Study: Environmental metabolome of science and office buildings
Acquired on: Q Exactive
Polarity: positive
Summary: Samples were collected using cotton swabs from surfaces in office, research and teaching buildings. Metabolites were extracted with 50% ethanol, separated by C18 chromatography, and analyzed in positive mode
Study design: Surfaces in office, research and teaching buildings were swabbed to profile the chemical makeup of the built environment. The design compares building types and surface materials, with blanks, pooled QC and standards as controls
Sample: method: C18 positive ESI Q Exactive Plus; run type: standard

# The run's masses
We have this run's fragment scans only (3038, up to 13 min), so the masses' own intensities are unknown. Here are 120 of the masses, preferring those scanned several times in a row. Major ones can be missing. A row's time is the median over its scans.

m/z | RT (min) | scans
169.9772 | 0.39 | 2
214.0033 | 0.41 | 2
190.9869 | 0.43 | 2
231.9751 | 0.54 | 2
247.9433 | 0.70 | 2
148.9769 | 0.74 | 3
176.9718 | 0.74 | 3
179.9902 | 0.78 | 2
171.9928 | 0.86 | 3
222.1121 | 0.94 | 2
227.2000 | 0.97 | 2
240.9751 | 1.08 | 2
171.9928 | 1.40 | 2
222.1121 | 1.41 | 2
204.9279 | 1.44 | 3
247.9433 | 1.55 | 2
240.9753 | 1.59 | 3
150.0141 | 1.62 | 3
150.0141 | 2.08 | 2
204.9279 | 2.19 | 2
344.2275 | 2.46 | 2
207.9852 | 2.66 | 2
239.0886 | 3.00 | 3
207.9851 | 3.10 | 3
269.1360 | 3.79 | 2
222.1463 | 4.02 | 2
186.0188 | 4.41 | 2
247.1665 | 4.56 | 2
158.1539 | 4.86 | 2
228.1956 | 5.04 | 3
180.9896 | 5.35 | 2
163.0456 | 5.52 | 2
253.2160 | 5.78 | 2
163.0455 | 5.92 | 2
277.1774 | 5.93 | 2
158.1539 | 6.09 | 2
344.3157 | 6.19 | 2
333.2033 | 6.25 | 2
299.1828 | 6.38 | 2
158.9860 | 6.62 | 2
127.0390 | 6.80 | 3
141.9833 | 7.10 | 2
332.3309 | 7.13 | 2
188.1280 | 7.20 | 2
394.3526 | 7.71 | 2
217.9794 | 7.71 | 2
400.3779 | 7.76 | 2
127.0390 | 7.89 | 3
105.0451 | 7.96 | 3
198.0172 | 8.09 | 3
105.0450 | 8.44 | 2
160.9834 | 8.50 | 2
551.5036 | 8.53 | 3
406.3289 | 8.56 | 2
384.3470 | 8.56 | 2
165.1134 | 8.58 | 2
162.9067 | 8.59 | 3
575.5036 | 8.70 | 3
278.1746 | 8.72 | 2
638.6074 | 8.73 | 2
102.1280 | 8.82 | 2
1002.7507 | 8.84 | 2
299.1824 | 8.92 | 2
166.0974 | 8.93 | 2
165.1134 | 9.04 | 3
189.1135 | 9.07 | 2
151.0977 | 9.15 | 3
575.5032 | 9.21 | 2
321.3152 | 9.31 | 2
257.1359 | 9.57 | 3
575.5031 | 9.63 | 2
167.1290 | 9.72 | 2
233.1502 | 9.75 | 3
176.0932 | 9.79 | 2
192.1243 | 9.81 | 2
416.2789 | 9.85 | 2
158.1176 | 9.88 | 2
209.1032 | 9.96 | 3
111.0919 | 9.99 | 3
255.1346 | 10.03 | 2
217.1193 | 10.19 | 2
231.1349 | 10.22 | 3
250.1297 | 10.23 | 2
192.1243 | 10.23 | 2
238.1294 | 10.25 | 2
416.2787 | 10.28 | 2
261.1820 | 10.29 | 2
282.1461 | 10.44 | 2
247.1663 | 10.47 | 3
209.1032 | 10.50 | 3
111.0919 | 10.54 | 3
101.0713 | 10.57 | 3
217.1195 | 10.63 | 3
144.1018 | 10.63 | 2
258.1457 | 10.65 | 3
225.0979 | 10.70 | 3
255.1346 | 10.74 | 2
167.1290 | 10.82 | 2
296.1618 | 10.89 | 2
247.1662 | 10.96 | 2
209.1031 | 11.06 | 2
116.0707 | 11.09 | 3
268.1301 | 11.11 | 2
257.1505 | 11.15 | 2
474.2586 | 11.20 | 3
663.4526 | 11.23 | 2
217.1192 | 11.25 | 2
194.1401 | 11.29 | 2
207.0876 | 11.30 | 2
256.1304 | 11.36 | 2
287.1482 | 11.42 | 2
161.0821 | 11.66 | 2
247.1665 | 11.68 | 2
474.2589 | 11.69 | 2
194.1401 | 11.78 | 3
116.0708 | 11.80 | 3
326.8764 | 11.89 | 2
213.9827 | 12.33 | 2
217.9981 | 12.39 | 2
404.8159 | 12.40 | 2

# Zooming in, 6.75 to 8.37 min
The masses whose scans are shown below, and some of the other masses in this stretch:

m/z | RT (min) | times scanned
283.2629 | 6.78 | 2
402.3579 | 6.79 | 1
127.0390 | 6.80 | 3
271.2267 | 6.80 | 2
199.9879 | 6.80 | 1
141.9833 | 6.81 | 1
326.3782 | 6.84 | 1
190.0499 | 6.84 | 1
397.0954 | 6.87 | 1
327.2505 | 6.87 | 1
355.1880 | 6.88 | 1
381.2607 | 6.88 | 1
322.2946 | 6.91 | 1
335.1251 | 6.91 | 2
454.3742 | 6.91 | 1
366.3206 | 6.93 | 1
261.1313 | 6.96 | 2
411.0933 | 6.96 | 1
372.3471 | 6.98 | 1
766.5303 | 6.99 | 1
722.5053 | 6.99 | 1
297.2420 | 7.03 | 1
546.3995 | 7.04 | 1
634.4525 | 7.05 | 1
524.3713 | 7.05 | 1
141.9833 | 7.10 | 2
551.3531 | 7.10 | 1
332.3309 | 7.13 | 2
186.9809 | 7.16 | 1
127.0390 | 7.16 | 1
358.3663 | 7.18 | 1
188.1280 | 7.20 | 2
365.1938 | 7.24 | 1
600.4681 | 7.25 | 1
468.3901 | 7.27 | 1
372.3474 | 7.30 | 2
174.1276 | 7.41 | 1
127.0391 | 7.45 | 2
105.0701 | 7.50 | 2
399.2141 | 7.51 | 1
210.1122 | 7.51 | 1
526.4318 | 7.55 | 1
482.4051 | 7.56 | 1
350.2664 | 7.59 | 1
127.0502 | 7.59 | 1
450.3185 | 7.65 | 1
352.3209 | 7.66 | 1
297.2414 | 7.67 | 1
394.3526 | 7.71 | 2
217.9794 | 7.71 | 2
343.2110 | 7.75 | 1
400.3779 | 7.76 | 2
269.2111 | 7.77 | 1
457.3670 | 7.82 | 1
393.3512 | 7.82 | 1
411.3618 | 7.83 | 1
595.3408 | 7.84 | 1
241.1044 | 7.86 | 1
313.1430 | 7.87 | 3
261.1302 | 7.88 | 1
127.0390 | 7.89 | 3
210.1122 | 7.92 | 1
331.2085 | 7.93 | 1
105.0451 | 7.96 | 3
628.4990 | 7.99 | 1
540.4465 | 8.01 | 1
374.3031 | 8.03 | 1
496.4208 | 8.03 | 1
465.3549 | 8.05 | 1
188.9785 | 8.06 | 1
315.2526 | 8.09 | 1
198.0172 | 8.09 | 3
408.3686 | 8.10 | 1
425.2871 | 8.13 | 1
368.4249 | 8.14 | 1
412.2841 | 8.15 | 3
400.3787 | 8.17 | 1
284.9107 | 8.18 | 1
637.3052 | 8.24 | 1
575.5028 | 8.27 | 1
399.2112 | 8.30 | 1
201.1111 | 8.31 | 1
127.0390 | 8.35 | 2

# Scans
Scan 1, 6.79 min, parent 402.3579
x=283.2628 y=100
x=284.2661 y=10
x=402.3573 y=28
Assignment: [M]+ of C23H48NO4; probably 2-hexadecanoyloxyethyl-bis(2-hydroxyethyl)-methylazanium, CCCCCCCCCCCCCCCC(=O)OCC[N+](C)(CCO)CCO or a near isomer. Confidence 0.70.
Assigned peaks: 283.2628 C18H35O2+; 402.3573 precursor

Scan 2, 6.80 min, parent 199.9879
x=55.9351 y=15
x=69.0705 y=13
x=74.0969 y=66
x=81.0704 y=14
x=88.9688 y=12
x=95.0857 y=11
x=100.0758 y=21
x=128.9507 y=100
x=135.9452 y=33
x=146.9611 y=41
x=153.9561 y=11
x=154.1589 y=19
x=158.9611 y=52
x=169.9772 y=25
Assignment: Probably not a sample metabolite as such: iron adduct ion, FeC5H8N2O3+. Confidence 0.96.

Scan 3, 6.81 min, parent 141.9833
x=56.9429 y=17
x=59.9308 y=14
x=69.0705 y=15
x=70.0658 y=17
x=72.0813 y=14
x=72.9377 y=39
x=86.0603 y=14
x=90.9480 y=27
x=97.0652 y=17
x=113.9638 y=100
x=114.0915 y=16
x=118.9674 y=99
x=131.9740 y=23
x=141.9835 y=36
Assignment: Probably not a sample metabolite as such: chromium adduct ion, CrC2H6N2O2+. Confidence 0.82.

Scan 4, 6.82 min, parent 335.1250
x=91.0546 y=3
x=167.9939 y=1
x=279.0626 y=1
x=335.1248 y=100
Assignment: Tentatively Benzyl butyl phthalate, CCCCOC(=O)c1ccccc1C(=O)OCc1ccccc1 or a related isomer (C19H20O4, [M+Na]+). Confidence 0.52.
Assigned peaks: 91.0546 C7H7+; 279.0626 C15H12NaO4+ (loss of C4H8); 335.1248 precursor
Candidates for C19H20O4 [M+Na]+, with the chance of each: Benzyl butyl phthalate, CCCCOC(=O)c1ccccc1C(=O)OCc1ccccc1 0.41; none of these 0.59

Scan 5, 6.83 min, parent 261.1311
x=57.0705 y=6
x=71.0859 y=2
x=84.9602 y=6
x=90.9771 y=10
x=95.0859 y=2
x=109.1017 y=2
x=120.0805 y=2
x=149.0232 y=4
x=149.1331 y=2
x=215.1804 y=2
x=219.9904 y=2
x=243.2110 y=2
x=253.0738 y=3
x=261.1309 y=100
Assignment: Low-mass fragments fit 149.1331 C11H17+, 120.0805 C8H10N+, 109.1017 C8H13+, 95.0859 C7H11+, 71.0859 C5H11+, 57.0705 C4H9+.

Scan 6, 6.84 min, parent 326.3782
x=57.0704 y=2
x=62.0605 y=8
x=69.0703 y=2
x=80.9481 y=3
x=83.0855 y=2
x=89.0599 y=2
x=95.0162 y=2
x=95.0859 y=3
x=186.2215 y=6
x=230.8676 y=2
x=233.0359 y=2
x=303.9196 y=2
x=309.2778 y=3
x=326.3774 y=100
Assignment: Best ion formula, uncertain: C22H48N+.

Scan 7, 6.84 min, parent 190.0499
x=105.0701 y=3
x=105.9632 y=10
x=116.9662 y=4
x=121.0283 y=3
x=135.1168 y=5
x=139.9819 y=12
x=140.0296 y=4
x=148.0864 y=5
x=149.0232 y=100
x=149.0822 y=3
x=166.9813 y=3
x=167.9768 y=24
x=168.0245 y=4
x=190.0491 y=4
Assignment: Best ion formula, uncertain: C10H8NO3+. This ion alone may not settle the call. Confidence 0.73.
Assigned peaks: 149.0232 C8H5O3+ (loss of C2H3N); 190.0491 precursor

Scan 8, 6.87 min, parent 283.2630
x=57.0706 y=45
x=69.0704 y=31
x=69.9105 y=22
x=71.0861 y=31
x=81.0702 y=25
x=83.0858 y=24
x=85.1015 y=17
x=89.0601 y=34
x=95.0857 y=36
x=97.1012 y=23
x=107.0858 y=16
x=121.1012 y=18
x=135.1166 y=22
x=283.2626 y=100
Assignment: C18H35O2+; most likely C18H34O2 as [M+H]+. No structure assigned. Confidence 0.80.
Assigned peaks: 57.0706 C4H9+; 69.0704 C5H9+; 71.0861 C5H11+; 81.0702 C6H9+; 83.0858 C6H11+; 85.1015 C6H13+; 95.0857 C7H11+; 97.1012 C7H13+; 107.0858 C8H11+; 121.1012 C9H13+; 135.1166 C10H15+; 283.2626 precursor

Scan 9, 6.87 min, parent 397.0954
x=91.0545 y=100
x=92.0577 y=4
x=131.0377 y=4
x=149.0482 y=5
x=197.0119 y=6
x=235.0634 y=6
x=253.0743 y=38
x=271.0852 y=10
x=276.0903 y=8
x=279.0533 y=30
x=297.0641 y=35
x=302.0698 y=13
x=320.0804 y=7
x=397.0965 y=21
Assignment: Low-mass fragments fit 91.0545 C7H7+. Formula candidates: C20H18N2O5P+, score 0.10.

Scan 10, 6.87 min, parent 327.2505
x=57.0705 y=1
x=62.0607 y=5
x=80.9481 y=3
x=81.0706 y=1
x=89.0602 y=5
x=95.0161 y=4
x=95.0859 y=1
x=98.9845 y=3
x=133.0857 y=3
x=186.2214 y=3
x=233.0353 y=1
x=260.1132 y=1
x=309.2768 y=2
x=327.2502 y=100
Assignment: The ion is C17H36NaO4+. This ion alone may not settle the call.

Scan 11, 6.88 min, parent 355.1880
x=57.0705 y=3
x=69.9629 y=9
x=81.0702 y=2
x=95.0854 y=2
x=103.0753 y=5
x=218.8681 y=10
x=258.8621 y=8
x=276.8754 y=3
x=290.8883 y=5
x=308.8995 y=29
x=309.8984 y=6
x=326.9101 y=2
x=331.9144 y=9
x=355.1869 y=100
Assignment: Low-mass fragments fit 103.0753 C5H11O2+, 95.0854 C7H11+, 81.0702 C6H9+, 57.0705 C4H9+.

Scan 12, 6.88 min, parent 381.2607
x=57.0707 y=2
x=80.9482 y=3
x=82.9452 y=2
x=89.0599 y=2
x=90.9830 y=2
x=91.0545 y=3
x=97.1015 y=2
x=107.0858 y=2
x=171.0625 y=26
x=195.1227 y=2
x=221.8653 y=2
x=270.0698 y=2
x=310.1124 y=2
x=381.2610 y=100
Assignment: Best ion formula, uncertain: C20H38NaO5+. A better scan would help confirm this. Confidence 0.80.
Assigned peaks: 57.0707 C4H9+; 91.0545 C7H7+; 97.1015 C7H13+; 107.0858 C8H11+; 171.0625 C6H12NaO4+; 195.1227 C8H19O5+; 381.2610 precursor

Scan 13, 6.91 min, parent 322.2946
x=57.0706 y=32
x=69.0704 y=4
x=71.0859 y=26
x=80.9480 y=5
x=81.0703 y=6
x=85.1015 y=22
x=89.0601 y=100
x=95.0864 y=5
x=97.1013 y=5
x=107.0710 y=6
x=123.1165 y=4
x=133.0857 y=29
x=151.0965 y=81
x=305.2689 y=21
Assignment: [M+NH4]+ of C17H36O4; probably 2-[2-(2-undecoxyethoxy)ethoxy]ethanol, CCCCCCCCCCCOCCOCCOCCO or a near isomer. Confidence 0.72. Class: Organooxygen compounds.
Assigned peaks: 57.0706 C4H9+; 69.0704 C5H9+; 71.0859 C5H11+; 81.0703 C6H9+; 85.1015 C6H13+; 95.0864 C7H11+; 97.1013 C7H13+; 107.0710 C4H11O3+; 123.1165 C9H15+; 151.0965 C6H15O4+; 305.2689 C17H37O4+ (loss of NH3)

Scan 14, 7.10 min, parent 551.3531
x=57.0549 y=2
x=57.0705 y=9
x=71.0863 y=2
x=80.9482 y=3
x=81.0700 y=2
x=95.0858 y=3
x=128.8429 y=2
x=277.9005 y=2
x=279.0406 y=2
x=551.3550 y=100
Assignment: Tentatively CCCCCCCCCc1ccc(OCCOCCOCCOCCOCCOCCOCCO)cc1 or a related isomer (C29H52O8, [M+Na]+). This ion alone may not settle the call. Confidence 0.51.
Assigned peaks: 57.0705 C4H9+; 71.0863 C5H11+; 81.0700 C6H9+; 95.0858 C7H11+; 551.3550 precursor

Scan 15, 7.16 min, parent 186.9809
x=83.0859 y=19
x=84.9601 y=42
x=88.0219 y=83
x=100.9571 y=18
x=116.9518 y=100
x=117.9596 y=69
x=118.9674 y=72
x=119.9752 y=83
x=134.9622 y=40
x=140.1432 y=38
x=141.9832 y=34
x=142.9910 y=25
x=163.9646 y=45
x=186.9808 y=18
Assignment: Precursor loses CO2 to 142.9910.

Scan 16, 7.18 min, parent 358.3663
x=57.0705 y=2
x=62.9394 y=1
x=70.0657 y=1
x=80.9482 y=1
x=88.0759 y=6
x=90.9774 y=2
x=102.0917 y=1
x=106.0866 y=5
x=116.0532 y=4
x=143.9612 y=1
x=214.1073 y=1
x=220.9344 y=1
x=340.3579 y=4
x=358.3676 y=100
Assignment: Best ion formula, uncertain: C22H48NO2+. A better scan would help confirm this. Confidence 0.88.
Assigned peaks: 57.0705 C4H9+; 70.0657 C4H8N+; 88.0759 C4H10NO+; 102.0917 C5H12NO+; 106.0866 C4H12NO2+; 340.3579 C22H46NO+ (loss of H2O); 358.3676 precursor
Candidates for C22H47NO2 [M+H]+, with the chance of each: Stearyldiethanolamine, CCCCCCCCCCCCCCCCCCN(CCO)CCO 0.20; none of these 0.80

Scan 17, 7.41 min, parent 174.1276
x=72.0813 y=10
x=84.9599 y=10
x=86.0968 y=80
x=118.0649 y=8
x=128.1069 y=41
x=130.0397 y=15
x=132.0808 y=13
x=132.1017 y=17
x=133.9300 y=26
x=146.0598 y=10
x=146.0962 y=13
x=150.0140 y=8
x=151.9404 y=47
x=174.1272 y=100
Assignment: Best ion formula, uncertain: C12H16N+.

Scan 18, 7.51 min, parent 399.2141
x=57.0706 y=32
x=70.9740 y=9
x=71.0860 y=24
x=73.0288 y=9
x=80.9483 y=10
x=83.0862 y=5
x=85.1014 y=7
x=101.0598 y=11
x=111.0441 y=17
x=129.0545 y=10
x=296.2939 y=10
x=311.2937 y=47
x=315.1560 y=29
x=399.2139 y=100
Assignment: Best ion formula, uncertain: C22H32NaO5+. Confidence 0.86. Class: Benzene and substituted derivatives. This ion alone may not settle the call.
Assigned peaks: 57.0706 C4H9+; 71.0860 C5H11+; 73.0288 C3H5O2+; 83.0862 C6H11+; 85.1014 C6H13+; 101.0598 C5H9O2+; 111.0441 C6H7O2+; 129.0545 C6H9O3+; 315.1560 C17H24NaO4+ (loss of C5H8O); 399.2139 precursor

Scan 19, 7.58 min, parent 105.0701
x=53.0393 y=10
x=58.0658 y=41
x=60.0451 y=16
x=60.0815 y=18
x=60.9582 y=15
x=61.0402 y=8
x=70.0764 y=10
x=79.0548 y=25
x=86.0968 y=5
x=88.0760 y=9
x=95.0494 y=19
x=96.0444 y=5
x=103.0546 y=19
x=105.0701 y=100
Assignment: Low-mass fragments fit 103.0546 C8H7+, 79.0548 C6H7+, 53.0393 C4H5+.

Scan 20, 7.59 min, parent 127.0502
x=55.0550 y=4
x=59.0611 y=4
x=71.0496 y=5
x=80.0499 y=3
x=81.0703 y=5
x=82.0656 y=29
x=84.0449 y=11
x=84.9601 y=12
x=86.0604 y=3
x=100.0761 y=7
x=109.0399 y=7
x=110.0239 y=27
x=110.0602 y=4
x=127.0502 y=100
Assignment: C5H7N2O2+; most likely C5H6N2O2 as [M+H]+. No structure assigned.

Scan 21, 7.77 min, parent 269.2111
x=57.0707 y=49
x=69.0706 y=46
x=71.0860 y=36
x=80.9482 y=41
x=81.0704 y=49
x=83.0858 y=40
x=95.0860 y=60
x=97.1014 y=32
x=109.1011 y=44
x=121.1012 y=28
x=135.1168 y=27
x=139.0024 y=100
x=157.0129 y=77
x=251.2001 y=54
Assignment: The ion is C16H29O3+. Confidence 0.99.
Assigned peaks: 57.0707 C4H9+; 69.0706 C5H9+; 71.0860 C5H11+; 81.0704 C6H9+; 83.0858 C6H11+; 95.0860 C7H11+; 97.1014 C7H13+; 109.1011 C8H13+; 121.1012 C9H13+; 135.1168 C10H15+; 251.2001 C16H27O2+ (loss of H2O)

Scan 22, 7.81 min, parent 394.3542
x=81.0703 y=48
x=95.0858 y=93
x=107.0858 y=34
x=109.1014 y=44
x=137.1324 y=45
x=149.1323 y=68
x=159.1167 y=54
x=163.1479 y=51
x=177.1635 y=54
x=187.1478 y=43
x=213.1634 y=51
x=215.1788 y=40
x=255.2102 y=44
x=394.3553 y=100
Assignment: C21H48NO5+; most likely C21H44O5 as [M+NH4]+. No structure assigned. A better scan would help confirm this. Confidence 0.80.
Assigned peaks: 81.0703 C6H9+; 95.0858 C7H11+; 107.0858 C8H11+; 109.1014 C8H13+; 137.1324 C10H17+; 149.1323 C11H17+; 159.1167 C12H15+; 163.1479 C12H19+; 177.1635 C13H21+; 187.1478 C14H19+; 215.1788 C16H23+; 394.3553 precursor

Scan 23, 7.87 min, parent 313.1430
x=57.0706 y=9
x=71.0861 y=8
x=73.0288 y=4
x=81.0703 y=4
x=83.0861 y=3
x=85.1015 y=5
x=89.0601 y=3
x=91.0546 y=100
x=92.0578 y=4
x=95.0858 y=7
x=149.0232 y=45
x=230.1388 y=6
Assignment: Tentatively Benzyl butyl phthalate, CCCCOC(=O)c1ccccc1C(=O)OCc1ccccc1 or a related isomer (C19H20O4, [M+H]+). Confidence 0.67.
Assigned peaks: 57.0706 C4H9+; 71.0861 C5H11+; 73.0288 C3H5O2+; 81.0703 C6H9+; 85.1015 C6H13+; 91.0546 C7H7+; 95.0858 C7H11+; 149.0232 C8H5O3+

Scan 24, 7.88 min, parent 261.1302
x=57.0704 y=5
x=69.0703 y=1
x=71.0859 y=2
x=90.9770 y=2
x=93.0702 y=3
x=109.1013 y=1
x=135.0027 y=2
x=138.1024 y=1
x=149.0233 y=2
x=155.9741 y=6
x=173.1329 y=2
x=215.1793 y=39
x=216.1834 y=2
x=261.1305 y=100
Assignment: Best ion formula, uncertain: C10H22NaO6+. This ion alone may not settle the call.

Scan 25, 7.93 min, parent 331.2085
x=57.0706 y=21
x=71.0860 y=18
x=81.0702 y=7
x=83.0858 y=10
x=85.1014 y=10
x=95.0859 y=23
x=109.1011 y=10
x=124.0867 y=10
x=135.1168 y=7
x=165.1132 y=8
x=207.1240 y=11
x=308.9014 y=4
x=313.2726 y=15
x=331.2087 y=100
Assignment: Low-mass fragments fit 135.1168 C10H15+, 124.0867 C6H10N3+, 109.1011 C8H13+, 95.0859 C7H11+, 85.1014 C6H13+, 83.0858 C6H11+, 81.0702 C6H9+, 71.0860 C5H11+, 57.0706 C4H9+. Formula candidates: C21H31OS+, score 0.24; C13H27N6O4+, score 0.21.

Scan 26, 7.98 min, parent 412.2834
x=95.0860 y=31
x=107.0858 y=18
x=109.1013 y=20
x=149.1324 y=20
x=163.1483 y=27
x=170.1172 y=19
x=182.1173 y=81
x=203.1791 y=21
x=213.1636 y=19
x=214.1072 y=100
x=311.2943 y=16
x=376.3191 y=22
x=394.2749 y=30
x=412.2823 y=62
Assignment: Precursor loses H2O to 394.2749. Low-mass fragments fit 163.1483 C12H19+, 149.1324 C11H17+, 109.1013 C8H13+, 107.0858 C8H11+, 95.0860 C7H11+.

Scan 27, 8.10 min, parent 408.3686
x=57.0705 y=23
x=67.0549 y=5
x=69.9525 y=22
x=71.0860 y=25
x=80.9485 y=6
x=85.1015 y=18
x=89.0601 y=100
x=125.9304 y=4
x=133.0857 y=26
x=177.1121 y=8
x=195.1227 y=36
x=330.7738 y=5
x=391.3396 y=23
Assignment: Tentatively 2-[2-[2-(2-tetradecoxyethoxy)ethoxy]ethoxy]ethanol, CCCCCCCCCCCCCCOCCOCCOCCOCCO or a related isomer (C22H46O5, [M+NH4]+). Confidence 0.68.
Assigned peaks: 57.0705 C4H9+; 67.0549 C5H7+; 71.0860 C5H11+; 85.1015 C6H13+; 195.1227 C8H19O5+

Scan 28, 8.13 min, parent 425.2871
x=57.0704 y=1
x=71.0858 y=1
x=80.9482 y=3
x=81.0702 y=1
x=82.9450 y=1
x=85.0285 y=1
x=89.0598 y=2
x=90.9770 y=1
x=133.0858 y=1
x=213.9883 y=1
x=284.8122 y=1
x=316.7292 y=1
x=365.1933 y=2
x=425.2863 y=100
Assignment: The ion is C22H42NaO6+. This ion alone may not settle the call.

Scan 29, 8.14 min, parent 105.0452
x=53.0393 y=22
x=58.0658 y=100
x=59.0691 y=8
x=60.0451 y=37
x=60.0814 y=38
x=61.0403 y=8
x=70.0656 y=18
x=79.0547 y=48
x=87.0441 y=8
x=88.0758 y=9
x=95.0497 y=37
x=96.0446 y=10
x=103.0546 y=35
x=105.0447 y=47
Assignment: Unknown.

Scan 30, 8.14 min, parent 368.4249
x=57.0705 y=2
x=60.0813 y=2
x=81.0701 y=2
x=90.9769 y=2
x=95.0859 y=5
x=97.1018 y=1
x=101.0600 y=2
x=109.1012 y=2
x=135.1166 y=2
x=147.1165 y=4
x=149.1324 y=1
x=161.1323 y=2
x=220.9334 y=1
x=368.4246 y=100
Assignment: Best ion formula, uncertain: C25H54N+. A better scan would help confirm this.

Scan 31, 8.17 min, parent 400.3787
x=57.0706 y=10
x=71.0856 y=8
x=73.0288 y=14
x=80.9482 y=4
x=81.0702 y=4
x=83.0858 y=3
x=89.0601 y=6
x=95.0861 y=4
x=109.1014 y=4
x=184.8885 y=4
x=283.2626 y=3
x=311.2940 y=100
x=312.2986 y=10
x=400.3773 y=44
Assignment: C24H50NO3+; most likely C24H50NO3 as [M]+. No structure assigned. Confidence 0.78.
Assigned peaks: 57.0706 C4H9+; 71.0856 C5H11+; 73.0288 C3H5O2+; 95.0861 C7H11+; 311.2940 C20H39O2+ (loss of C4H11NO); 400.3773 precursor
Candidates for C24H50NO3 [M]+, with the chance of each: 2-hydroxyethyl-dimethyl-(2-octadecanoyloxyethyl)azanium, CCCCCCCCCCCCCCCCCC(=O)OCC[N+](C)(C)CCO 0.49; none of these 0.51

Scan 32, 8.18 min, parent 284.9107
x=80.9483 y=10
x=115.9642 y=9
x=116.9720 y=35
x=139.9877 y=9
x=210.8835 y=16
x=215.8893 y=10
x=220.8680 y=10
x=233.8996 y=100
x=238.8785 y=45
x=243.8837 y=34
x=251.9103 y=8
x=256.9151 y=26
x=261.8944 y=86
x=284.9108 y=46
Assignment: Reads as inorganic or metal-containing ion. Confidence 0.80.

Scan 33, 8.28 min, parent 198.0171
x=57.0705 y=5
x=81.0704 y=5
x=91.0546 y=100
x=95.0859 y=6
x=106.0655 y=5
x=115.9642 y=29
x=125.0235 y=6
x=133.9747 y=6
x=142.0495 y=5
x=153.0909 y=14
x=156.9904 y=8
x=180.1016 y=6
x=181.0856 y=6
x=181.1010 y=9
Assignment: Low-mass fragments fit 125.0235 C6H5O3+.

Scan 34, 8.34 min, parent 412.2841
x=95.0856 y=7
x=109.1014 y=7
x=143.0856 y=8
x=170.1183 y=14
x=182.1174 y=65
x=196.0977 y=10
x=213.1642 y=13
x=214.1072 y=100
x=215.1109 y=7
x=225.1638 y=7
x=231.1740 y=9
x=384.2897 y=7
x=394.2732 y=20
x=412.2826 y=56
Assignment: Low-mass fragments fit 170.1183 C9H16NO2+, 143.0856 C11H11+, 109.1014 C8H13+, 95.0856 C7H11+.

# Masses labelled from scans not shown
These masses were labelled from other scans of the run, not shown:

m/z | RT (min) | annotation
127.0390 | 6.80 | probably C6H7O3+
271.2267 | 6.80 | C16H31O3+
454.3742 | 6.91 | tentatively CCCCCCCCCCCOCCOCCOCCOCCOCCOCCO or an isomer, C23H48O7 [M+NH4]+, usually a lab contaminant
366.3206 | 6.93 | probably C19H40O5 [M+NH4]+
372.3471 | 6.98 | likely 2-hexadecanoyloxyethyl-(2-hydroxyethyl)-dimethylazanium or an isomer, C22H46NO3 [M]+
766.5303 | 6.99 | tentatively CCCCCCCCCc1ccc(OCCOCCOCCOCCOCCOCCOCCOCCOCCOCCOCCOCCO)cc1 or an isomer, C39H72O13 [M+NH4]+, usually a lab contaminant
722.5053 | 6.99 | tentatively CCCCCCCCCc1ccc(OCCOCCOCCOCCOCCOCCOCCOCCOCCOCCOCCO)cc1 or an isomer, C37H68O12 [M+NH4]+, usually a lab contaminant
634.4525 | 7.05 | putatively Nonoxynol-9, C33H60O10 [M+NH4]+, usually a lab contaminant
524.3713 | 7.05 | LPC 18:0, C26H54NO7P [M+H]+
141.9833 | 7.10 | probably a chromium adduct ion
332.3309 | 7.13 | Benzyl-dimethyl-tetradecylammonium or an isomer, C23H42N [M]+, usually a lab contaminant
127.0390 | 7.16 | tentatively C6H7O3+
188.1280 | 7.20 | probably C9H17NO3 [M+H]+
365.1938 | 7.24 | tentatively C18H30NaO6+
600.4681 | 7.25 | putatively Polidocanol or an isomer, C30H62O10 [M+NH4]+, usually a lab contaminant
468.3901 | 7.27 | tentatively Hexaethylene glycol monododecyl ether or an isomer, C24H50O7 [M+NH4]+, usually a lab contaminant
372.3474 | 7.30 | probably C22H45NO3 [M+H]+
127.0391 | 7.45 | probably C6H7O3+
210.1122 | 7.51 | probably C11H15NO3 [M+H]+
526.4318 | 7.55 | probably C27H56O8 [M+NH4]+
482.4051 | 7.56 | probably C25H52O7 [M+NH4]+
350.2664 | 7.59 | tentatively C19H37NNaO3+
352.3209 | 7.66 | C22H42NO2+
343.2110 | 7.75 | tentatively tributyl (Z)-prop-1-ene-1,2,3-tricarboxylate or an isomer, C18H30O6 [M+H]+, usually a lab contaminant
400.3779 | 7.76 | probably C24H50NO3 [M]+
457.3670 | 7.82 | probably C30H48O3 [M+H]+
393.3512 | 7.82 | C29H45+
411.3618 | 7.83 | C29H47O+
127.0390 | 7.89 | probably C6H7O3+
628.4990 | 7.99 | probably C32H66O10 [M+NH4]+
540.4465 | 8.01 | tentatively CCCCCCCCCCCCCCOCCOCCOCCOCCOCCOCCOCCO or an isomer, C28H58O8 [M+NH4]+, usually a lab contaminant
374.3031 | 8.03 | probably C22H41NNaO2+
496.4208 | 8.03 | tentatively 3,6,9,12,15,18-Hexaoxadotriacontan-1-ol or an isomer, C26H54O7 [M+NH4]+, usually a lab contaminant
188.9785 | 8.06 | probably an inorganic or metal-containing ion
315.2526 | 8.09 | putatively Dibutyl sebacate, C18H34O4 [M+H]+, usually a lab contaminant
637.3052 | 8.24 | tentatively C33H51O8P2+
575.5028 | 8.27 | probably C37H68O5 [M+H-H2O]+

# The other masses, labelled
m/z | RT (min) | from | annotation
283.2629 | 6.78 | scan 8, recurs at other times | probably C18H34O2 [M+H]+ (perhaps background, or a peak's tail)
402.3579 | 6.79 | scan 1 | likely 2-hexadecanoyloxyethyl-bis(2-hydroxyethyl)-methylazanium or an isomer, C23H48NO4 [M]+, usually a lab contaminant
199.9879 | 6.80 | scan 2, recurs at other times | probably an iron adduct ion (perhaps background, or a peak's tail)
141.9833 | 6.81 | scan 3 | probably a chromium adduct ion
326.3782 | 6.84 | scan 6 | tentatively C22H48N+
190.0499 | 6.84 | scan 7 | tentatively C10H8NO3+
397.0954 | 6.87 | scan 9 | unknown
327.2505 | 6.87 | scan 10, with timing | probably [M+Na]+ of the molecule that gives 322.2946 (likely 2-[2-(2-undecoxyethoxy)ethoxy]ethanol or an isomer), usually a lab contaminant
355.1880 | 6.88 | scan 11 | unknown
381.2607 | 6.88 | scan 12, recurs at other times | tentatively C20H38NaO5+ (perhaps background, or a peak's tail)
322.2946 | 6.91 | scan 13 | likely 2-[2-(2-undecoxyethoxy)ethoxy]ethanol or an isomer, C17H36O4 [M+NH4]+, usually a lab contaminant
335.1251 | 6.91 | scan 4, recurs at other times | tentatively Benzyl butyl phthalate or an isomer, C19H20O4 [M+Na]+, usually a lab contaminant (perhaps background, or a peak's tail)
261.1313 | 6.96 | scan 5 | unknown
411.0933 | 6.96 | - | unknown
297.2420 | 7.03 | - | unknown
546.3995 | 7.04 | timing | probably [M+NH4]+ of the molecule that gives 551.3531 (tentatively CCCCCCCCCc1ccc(OCCOCCOCCOCCOCCOCCOCCO)cc1 or an isomer), usually a lab contaminant
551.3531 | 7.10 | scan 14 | tentatively CCCCCCCCCc1ccc(OCCOCCOCCOCCOCCOCCOCCO)cc1 or an isomer, C29H52O8 [M+Na]+, usually a lab contaminant
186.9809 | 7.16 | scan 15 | unknown
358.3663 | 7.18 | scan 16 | tentatively C22H48NO2+
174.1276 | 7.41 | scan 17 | tentatively C12H16N+
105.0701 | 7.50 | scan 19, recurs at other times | unknown (perhaps background, or a peak's tail)
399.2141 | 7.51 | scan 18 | tentatively C22H32NaO5+
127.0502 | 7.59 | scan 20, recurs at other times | probably C5H6N2O2 [M+H]+ (perhaps background, or a peak's tail)
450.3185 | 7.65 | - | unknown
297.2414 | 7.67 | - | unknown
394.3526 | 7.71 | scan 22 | probably C21H44O5 [M+NH4]+
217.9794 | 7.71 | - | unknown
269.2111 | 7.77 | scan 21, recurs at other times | C16H29O3+ (perhaps background, or a peak's tail)
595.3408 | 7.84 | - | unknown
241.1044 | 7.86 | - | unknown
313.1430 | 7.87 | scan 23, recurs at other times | tentatively Benzyl butyl phthalate or an isomer, C19H20O4 [M+H]+, usually a lab contaminant (perhaps background, or a peak's tail)
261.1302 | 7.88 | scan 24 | tentatively C10H22NaO6+
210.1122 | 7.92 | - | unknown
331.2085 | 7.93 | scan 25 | unknown
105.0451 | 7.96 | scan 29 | unknown
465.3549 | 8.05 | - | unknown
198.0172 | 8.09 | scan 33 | unknown
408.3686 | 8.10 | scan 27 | tentatively 2-[2-[2-(2-tetradecoxyethoxy)ethoxy]ethoxy]ethanol or an isomer, C22H46O5 [M+NH4]+, usually a lab contaminant
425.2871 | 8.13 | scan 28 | probably C22H42NaO6+
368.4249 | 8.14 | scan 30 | tentatively C25H54N+
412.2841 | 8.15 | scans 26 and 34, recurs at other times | unknown (perhaps background, or a peak's tail)
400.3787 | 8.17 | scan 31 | probably C24H50NO3 [M]+
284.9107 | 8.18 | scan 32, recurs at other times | probably an inorganic or metal-containing ion (perhaps background, or a peak's tail)
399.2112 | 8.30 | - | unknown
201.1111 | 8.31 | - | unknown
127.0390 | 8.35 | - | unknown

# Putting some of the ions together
- At 6.91 min, 2 masses probably come from one molecule, likely 2-[2-(2-undecoxyethoxy)ethoxy]ethanol or an isomer (C17H36O4), usually a lab contaminant: 322.2946 [M+NH4]+ and 327.2505 [M+Na]+.
- At 7.10 min, 2 masses probably come from one molecule, tentatively CCCCCCCCCc1ccc(OCCOCCOCCOCCOCCOCCOCCO)cc1 or an isomer (C29H52O8), usually a lab contaminant: 551.3531 [M+Na]+ and 546.3995 [M+NH4]+.